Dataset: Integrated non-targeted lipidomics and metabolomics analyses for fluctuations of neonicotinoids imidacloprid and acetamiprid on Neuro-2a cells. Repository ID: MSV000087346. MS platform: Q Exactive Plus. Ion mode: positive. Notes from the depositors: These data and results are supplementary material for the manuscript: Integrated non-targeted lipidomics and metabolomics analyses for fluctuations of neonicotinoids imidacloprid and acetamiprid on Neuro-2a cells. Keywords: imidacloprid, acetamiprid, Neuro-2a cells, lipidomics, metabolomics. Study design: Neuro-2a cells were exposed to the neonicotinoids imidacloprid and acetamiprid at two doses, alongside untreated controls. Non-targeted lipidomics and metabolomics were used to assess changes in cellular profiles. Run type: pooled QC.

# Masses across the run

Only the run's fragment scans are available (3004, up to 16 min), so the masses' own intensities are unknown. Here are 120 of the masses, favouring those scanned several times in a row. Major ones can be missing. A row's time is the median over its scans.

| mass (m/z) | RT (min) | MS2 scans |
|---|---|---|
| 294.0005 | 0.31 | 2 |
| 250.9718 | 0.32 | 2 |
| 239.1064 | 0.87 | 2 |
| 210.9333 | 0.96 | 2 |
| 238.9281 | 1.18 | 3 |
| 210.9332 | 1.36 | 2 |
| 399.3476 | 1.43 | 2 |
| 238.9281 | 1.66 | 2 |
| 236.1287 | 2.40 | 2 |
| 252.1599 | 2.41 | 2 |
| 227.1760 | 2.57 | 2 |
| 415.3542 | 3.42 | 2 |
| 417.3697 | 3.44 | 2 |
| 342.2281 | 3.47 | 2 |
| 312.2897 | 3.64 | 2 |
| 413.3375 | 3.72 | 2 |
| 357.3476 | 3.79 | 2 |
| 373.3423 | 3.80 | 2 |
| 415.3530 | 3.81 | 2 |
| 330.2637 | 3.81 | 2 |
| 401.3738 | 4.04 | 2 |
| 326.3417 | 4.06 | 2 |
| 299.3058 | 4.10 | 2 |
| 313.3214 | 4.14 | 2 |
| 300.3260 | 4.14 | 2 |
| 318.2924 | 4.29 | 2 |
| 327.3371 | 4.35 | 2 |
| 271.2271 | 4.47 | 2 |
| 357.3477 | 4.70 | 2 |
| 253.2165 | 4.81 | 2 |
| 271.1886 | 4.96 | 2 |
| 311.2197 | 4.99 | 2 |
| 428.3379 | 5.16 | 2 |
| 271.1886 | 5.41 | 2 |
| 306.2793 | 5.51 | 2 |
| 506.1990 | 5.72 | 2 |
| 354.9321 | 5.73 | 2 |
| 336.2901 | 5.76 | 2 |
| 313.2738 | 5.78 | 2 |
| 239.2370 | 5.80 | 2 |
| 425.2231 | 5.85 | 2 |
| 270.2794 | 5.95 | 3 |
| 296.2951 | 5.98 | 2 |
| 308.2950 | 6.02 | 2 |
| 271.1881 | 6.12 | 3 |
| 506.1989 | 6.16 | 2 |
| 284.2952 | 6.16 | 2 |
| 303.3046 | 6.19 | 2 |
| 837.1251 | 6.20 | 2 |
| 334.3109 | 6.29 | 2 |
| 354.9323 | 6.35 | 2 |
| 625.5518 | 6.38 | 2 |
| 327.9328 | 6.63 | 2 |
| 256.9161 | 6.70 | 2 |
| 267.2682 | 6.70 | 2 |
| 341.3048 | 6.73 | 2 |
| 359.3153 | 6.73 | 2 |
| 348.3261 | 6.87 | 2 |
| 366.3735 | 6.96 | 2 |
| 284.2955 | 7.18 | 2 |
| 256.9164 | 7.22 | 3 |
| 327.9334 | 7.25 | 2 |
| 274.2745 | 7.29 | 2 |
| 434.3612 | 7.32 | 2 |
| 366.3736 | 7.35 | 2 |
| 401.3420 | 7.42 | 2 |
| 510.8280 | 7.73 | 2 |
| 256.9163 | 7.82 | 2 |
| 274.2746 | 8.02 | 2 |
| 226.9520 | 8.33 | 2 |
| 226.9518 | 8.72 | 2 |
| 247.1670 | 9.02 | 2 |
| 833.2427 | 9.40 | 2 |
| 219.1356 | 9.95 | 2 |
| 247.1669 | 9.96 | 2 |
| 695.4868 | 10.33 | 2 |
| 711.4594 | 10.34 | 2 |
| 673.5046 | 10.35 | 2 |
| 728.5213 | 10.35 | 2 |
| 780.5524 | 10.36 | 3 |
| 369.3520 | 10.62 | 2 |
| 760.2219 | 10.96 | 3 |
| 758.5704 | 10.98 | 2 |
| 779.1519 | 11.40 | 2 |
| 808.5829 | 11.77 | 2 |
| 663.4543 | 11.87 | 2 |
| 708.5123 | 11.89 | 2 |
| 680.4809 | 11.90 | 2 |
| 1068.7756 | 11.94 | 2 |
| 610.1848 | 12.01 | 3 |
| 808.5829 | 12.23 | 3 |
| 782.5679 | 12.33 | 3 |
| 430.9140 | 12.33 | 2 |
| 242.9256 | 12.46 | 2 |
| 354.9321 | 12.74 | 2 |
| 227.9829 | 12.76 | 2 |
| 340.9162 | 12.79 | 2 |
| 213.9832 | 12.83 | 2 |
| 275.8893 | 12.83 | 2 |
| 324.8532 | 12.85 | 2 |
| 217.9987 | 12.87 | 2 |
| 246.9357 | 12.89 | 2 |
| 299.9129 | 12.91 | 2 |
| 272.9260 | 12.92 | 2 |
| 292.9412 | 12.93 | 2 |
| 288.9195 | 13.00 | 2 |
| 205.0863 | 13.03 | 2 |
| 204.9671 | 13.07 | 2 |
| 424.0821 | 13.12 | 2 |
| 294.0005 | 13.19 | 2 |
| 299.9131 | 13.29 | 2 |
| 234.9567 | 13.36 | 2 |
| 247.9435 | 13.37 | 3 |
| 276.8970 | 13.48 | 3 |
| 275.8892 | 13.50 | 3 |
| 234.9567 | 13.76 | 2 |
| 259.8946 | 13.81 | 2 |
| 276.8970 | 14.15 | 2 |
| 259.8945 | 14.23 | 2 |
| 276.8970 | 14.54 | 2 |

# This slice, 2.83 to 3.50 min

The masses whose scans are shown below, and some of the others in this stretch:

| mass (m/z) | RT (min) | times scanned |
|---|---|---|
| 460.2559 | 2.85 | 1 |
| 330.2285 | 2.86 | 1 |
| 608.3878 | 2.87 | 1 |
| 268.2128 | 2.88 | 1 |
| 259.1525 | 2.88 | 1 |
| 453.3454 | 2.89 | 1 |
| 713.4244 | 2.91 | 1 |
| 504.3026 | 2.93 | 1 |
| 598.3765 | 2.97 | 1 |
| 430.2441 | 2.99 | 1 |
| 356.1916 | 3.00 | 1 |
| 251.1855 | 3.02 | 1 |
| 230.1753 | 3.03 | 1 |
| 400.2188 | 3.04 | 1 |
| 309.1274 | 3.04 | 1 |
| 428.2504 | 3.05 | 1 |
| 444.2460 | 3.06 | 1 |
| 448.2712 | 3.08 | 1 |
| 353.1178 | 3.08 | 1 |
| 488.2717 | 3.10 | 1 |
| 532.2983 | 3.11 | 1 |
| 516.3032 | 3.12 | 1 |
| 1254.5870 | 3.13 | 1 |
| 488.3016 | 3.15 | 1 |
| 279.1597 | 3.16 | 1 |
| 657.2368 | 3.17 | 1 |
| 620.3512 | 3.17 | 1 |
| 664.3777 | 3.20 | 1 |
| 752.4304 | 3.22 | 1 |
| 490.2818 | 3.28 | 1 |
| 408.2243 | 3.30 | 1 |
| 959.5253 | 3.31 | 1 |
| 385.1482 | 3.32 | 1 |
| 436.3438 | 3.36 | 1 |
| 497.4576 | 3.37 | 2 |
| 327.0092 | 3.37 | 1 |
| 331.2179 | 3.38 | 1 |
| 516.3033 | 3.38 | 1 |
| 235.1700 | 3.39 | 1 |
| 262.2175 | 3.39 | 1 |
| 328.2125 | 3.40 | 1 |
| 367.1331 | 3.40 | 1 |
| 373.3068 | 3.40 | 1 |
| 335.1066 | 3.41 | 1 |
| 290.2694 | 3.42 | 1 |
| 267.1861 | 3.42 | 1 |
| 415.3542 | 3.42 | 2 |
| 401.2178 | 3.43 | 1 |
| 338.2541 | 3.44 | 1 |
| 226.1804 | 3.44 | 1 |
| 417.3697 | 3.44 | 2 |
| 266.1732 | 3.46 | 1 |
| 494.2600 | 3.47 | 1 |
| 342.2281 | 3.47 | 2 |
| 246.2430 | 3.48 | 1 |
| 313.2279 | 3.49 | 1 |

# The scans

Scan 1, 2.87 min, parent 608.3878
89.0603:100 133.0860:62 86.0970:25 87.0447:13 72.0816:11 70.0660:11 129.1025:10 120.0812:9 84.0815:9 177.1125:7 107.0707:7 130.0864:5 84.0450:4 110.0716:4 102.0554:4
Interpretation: Fragment formulas: 177.1125 C8H17O4+, 133.0860 C6H13O3+, 107.0707 C4H11O3+, 89.0603 C4H9O2+, 87.0447 C4H7O2+. Composition C26H58NO14+; not identified further. Estimated probability 1.00. Likely class: Organooxygen compounds.

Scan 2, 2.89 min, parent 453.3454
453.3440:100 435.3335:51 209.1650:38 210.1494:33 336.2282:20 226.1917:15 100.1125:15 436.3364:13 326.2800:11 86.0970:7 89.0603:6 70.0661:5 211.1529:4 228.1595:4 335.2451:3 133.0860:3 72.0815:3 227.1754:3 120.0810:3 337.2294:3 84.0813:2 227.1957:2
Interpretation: Composition C24H45N4O4+; not identified further. Estimated probability 1.00. Likely class: Lactams.

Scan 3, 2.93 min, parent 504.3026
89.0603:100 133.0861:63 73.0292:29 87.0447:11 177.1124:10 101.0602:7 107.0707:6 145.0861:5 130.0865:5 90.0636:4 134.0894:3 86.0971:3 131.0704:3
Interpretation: C21H46NO12+; most likely C21H42O12 as [M+NH4]+. No structure assigned. Estimated probability 0.91. Likely class: Carboxylic acids and derivatives.

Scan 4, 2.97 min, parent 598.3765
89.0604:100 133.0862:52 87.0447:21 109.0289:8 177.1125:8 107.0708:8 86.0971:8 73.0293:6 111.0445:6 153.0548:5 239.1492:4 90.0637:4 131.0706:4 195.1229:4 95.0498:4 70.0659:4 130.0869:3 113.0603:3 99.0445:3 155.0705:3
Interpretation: By mass alone: 109.0289 C6H5O2+, 107.0708 C4H11O3+, 89.0604 C4H9O2+, 87.0447 C4H7O2+, 86.0971 C5H12N+. Possible markers: 89.0604 (polyethylene glycol unit). Ranked ion formulas (unconfirmed): C35H52NO7+, score 0.16. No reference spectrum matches.

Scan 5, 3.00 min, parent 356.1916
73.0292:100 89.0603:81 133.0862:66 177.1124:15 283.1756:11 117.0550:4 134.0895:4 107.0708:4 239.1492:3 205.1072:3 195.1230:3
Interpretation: C14H30NO9+; most likely C14H26O9 as [M+NH4]+. No structure assigned. Estimated probability 0.73.
Chance of each structure for C14H26O9 [M+NH4]+: O=C(O)CCOCCOCCOCCOCCOCCC(=O)O (0.34); O=COCCOCCOCCOCCOCCOCCOC=O (in silico) (0.06); not listed (0.60)

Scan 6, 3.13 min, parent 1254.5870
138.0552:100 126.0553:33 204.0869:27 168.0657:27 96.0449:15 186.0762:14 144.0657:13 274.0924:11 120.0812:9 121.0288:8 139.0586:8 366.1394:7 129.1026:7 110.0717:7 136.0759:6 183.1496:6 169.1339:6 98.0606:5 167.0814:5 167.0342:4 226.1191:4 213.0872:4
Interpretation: By mass alone: 144.0657 C6H10NO3+, 129.1026 C6H13N2O+, 126.0553 C6H8NO2+, 120.0812 C8H10N+, 96.0449 C5H6NO+. No formula scored well. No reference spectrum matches.

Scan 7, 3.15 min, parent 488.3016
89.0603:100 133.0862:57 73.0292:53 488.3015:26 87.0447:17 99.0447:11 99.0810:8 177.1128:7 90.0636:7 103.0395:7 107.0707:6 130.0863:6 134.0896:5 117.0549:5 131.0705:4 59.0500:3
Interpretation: By mass alone: 99.0810 C6H11O+, 99.0447 C5H7O2+, 89.0603 C4H9O2+, 87.0447 C4H7O2+, 73.0292 C3H5O2+. Possible markers: 89.0603 (polyethylene glycol unit). Ranked ion formulas (unconfirmed): C28H42NO6+, score 0.73. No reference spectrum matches.

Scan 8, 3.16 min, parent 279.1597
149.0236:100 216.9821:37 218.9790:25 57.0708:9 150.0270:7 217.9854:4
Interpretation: Peaks explained: 149.0236 C8H5O3+, 57.0708 C4H9+. C16H23O4+; most likely C16H22O4 as [M+H]+. No structure assigned. Estimated probability 0.95. Likely class: Benzene and substituted derivatives.

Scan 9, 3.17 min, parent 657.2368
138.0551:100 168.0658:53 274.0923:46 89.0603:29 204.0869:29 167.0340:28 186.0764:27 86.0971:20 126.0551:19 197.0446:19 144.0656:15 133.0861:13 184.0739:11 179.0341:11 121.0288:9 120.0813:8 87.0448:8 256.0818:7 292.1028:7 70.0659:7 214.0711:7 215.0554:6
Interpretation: Peaks explained: 274.0923 C11H16NO7+, 168.0658 C8H10NO3+, 138.0551 C7H8NO2+, 89.0603 C4H9O2+. Composition C25H41N2O18+; not identified further. Estimated probability 1.00. Likely class: Organooxygen compounds.

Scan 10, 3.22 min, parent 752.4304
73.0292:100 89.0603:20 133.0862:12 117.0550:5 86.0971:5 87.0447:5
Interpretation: By mass alone: 117.0550 C5H9O3+, 89.0603 C4H9O2+, 86.0971 C5H12N+, 73.0292 C3H5O2+. Possible markers: 89.0603 (polyethylene glycol unit). No formula scored well. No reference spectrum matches.

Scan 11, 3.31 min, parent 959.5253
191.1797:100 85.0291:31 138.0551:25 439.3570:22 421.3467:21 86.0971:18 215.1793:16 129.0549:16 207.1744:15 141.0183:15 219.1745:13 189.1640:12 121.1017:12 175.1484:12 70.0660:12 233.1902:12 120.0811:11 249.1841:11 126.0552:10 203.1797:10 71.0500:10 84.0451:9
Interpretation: By mass alone: 121.1017 C9H13+, 120.0811 C8H10N+, 86.0971 C5H12N+, 85.0291 C4H5O2+, 70.0660 C4H8N+. Possible markers: 86.0971 (leucine or isoleucine immonium). No formula scored well. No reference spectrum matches.

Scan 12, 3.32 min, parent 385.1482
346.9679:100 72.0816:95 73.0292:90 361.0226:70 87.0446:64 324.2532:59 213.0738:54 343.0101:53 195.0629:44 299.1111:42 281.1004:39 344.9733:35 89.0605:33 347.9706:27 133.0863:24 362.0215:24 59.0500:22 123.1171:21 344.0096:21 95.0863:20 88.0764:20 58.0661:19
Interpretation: Ion formula probably C16H26NaO9+. A better scan would help confirm this. Much of the strong signal is not assigned to this ion.

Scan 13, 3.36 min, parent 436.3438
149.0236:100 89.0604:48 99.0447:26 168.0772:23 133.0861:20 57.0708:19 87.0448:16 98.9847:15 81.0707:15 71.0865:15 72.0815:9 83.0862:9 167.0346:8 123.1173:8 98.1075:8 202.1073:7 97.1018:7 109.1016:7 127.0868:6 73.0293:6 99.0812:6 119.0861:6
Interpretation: Assigned product ions: 149.0236 C8H5O3+, 99.0447 C5H7O2+, 87.0448 C4H7O2+, 57.0708 C4H9+. Ion formula probably C26H46NO4+. Estimated probability 0.79. Likely class: Benzene and substituted derivatives.
Chance of each structure for C26H42O4 [M+NH4]+: Diisononyl phthalate, CC(C)CCCCCCOC(=O)c1ccccc1C(=O)OCCCCCCC(C)C (0.26); Dinonyl phthalate, CCCCCCCCCOC(=O)c1ccccc1C(=O)OCCCCCCCCC (0.03); not listed (0.71)

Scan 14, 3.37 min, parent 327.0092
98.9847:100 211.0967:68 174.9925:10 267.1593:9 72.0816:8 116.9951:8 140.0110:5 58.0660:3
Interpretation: Ion formula probably C9H19Cl3O4P+. This spectrum alone may not be enough to confirm it.

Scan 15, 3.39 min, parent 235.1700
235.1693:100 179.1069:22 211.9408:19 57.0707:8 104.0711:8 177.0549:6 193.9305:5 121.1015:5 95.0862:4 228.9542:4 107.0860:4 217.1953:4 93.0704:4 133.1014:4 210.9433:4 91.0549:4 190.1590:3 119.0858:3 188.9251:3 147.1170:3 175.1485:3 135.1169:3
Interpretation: Composition C15H23O2+; not identified further. Estimated probability 0.98.

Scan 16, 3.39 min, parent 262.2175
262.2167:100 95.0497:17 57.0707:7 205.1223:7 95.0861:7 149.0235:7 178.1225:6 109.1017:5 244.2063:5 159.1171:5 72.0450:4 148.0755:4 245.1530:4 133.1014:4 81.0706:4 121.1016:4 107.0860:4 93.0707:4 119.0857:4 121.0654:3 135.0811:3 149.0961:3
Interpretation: By mass alone: 159.1171 C12H15+, 109.1017 C8H13+, 95.0861 C7H11+, 95.0497 C6H7O+, 57.0707 C4H9+. No formula scored well. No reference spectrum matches.

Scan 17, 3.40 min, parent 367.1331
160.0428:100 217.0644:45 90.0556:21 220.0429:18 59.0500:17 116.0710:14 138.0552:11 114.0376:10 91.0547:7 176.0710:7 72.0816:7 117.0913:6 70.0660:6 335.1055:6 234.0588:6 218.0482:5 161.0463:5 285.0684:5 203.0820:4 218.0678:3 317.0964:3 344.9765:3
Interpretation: Tentatively COC(=O)C(NC(=O)Cc1ccccc1)C1NC(C(=O)O)C(C)(C)S1 (C17H22N2O5S, [M+H]+). Estimated probability 0.70. Likely class: Carboxylic acids and derivatives.
Chance of each structure for C17H22N2O5S [M+H]+: COC(=O)C(NC(=O)Cc1ccccc1)C1NC(C(=O)O)C(C)(C)S1 (0.70); not listed (0.30)

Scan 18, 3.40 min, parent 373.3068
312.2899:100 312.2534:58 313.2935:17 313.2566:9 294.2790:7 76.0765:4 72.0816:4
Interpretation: Ranked ion formulas (unconfirmed): C20H41N2O4+, score 0.52. Top candidate: [M+H]+ of C20H40N2O4. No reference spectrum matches.

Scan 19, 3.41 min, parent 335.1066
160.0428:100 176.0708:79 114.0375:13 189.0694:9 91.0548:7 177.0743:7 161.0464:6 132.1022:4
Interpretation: Peaks explained: 189.0694 C7H13N2O2S+, 176.0708 C10H10NO2+, 160.0428 C6H10NO2S+, 114.0375 C5H8NS+. Level 2: Penicillin G | C16H18N2O4S | [M+H]+ | CC1(C)SC2C(NC(=O)Cc3ccccc3)C(=O)N2C1C(=O)O. (Carboxylic acids and derivatives)

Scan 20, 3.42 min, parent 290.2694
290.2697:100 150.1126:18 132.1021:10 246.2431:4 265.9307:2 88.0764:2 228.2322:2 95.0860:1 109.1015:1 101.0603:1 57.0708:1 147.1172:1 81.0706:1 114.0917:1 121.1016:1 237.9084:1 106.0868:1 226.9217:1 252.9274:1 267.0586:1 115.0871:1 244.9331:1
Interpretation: Peaks explained: 150.1126 C6H16NO3+, 132.1021 C6H14NO2+. [M]+ of C16H36NO3; a weak lead is decyl-tris(2-hydroxyethyl)azanium, CCCCCCCCCC[N+](CCO)(CCO)CCO or something close to it. Estimated probability 0.60.

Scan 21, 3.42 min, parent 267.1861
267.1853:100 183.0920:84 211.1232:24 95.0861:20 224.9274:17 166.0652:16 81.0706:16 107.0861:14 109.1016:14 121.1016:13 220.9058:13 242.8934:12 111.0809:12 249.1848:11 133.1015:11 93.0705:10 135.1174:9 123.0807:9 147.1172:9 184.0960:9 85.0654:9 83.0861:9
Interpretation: Losses from the precursor: C4H8 to 211.1232. C18H23N2+; most likely C18H22N2 as [M+H]+. No structure assigned. A better scan would help confirm this. Estimated probability 0.71.
Chance of each structure for C18H22N2 [M+H]+: CC(C)CC(C)N=C1C=CC(=Nc2ccccc2)C=C1 (0.10); not listed (0.90)

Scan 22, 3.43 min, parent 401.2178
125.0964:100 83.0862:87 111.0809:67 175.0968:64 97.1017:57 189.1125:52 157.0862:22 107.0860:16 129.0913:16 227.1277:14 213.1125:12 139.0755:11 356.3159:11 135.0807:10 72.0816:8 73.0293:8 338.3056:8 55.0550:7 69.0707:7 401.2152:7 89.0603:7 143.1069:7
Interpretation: Ion formula probably C20H33O8+. Estimated probability 0.70.

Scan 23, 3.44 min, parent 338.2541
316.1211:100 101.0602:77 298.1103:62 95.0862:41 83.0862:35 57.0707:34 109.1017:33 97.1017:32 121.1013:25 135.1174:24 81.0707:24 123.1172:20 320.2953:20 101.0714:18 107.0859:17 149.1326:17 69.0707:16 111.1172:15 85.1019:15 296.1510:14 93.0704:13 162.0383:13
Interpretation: By mass alone: 109.1017 C8H13+, 101.0602 C5H9O2+, 95.0862 C7H11+, 83.0862 C6H11+, 57.0707 C4H9+. No formula scored well. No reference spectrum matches.

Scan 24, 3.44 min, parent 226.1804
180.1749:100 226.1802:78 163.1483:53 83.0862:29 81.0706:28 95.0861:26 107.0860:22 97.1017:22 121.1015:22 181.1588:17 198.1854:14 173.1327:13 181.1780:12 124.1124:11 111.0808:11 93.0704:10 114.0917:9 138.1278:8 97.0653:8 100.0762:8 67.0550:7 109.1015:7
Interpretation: Level 3: related to the [M+H-H2O]+ ion of Brassylic acid, O=C(O)CCCCCCCCCCCC(=O)O, with +HN -O (-0.9840 Da). 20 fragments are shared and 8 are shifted. Ion formula C13H24NO2+. Treat the relationship as a lead only.

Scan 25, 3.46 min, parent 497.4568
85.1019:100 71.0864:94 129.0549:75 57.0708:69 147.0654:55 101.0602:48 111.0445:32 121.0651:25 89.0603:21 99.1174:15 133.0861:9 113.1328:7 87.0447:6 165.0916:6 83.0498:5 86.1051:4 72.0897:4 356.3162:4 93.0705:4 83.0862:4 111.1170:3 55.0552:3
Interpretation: Ion formula probably C31H61O4+. This spectrum alone may not be enough to confirm it. Estimated probability 0.54.

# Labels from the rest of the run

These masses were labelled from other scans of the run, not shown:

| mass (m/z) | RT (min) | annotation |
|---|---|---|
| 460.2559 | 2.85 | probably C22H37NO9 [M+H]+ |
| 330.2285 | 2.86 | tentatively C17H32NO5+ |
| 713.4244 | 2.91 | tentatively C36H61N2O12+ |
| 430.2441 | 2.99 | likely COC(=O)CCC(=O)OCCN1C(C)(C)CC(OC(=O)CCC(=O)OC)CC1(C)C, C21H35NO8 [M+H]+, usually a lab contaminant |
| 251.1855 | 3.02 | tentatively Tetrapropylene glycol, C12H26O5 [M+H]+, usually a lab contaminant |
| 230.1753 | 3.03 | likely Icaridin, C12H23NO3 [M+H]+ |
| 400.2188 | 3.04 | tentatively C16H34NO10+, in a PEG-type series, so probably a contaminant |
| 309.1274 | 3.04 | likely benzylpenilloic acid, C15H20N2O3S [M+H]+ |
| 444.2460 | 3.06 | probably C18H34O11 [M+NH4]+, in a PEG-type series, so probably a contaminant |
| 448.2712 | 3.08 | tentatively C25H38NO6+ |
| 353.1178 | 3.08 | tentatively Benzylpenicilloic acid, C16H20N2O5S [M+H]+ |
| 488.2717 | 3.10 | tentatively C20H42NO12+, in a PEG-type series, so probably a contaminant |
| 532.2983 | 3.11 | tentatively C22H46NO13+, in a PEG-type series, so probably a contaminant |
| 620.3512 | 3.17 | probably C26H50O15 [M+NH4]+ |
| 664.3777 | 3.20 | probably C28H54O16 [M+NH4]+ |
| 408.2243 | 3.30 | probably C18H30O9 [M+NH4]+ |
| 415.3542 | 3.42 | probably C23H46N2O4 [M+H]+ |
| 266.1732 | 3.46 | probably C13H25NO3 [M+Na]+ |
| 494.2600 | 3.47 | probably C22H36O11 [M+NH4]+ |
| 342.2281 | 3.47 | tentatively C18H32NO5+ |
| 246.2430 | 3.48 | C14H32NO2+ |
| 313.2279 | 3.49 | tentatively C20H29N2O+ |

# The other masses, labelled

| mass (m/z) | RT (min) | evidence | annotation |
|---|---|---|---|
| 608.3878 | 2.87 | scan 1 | C26H58NO14+ |
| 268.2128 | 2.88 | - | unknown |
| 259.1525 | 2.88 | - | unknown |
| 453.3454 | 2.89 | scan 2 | C24H45N4O4+ |
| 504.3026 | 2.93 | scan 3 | probably C21H42O12 [M+NH4]+ |
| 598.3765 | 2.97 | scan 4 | unknown |
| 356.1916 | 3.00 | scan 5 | probably C14H26O9 [M+NH4]+, in a PEG-type series, so probably a contaminant |
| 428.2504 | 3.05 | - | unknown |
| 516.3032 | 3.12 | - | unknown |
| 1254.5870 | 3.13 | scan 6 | unknown |
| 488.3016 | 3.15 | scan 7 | unknown |
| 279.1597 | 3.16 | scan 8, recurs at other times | probably C16H22O4 [M+H]+ (perhaps background, or a peak's tail) |
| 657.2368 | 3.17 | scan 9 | C25H41N2O18+ |
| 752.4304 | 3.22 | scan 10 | unknown |
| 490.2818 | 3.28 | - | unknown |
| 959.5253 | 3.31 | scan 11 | unknown |
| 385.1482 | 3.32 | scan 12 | tentatively C16H26NaO9+ (the spectrum may be mixed) |
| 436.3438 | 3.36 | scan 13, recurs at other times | tentatively C26H46NO4+ (perhaps background, or a peak's tail) |
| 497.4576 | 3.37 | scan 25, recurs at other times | tentatively C31H61O4+ (perhaps background, or a peak's tail) |
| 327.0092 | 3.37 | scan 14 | tentatively C9H19Cl3O4P+ |
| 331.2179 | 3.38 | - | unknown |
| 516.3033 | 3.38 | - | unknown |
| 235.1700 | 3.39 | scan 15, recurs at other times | C15H23O2+ (perhaps background, or a peak's tail) |
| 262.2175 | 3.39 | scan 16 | unknown |
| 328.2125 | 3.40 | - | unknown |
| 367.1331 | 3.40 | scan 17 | tentatively COC(=O)C(NC(=O)Cc1ccccc1)C1NC(C(=O)O)C(C)(C)S1, C17H22N2O5S [M+H]+ |
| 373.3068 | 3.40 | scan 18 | unknown |
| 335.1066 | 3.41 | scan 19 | putatively Penicillin G, C16H18N2O4S [M+H]+ |
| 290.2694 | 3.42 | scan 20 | tentatively decyl-tris(2-hydroxyethyl)azanium or an isomer, C16H36NO3 [M]+, usually a lab contaminant |
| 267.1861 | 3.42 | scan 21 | probably C18H22N2 [M+H]+ |
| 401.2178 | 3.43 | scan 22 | tentatively C20H33O8+ |
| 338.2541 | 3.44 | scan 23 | unknown |
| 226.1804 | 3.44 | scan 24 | C13H24NO2+ |
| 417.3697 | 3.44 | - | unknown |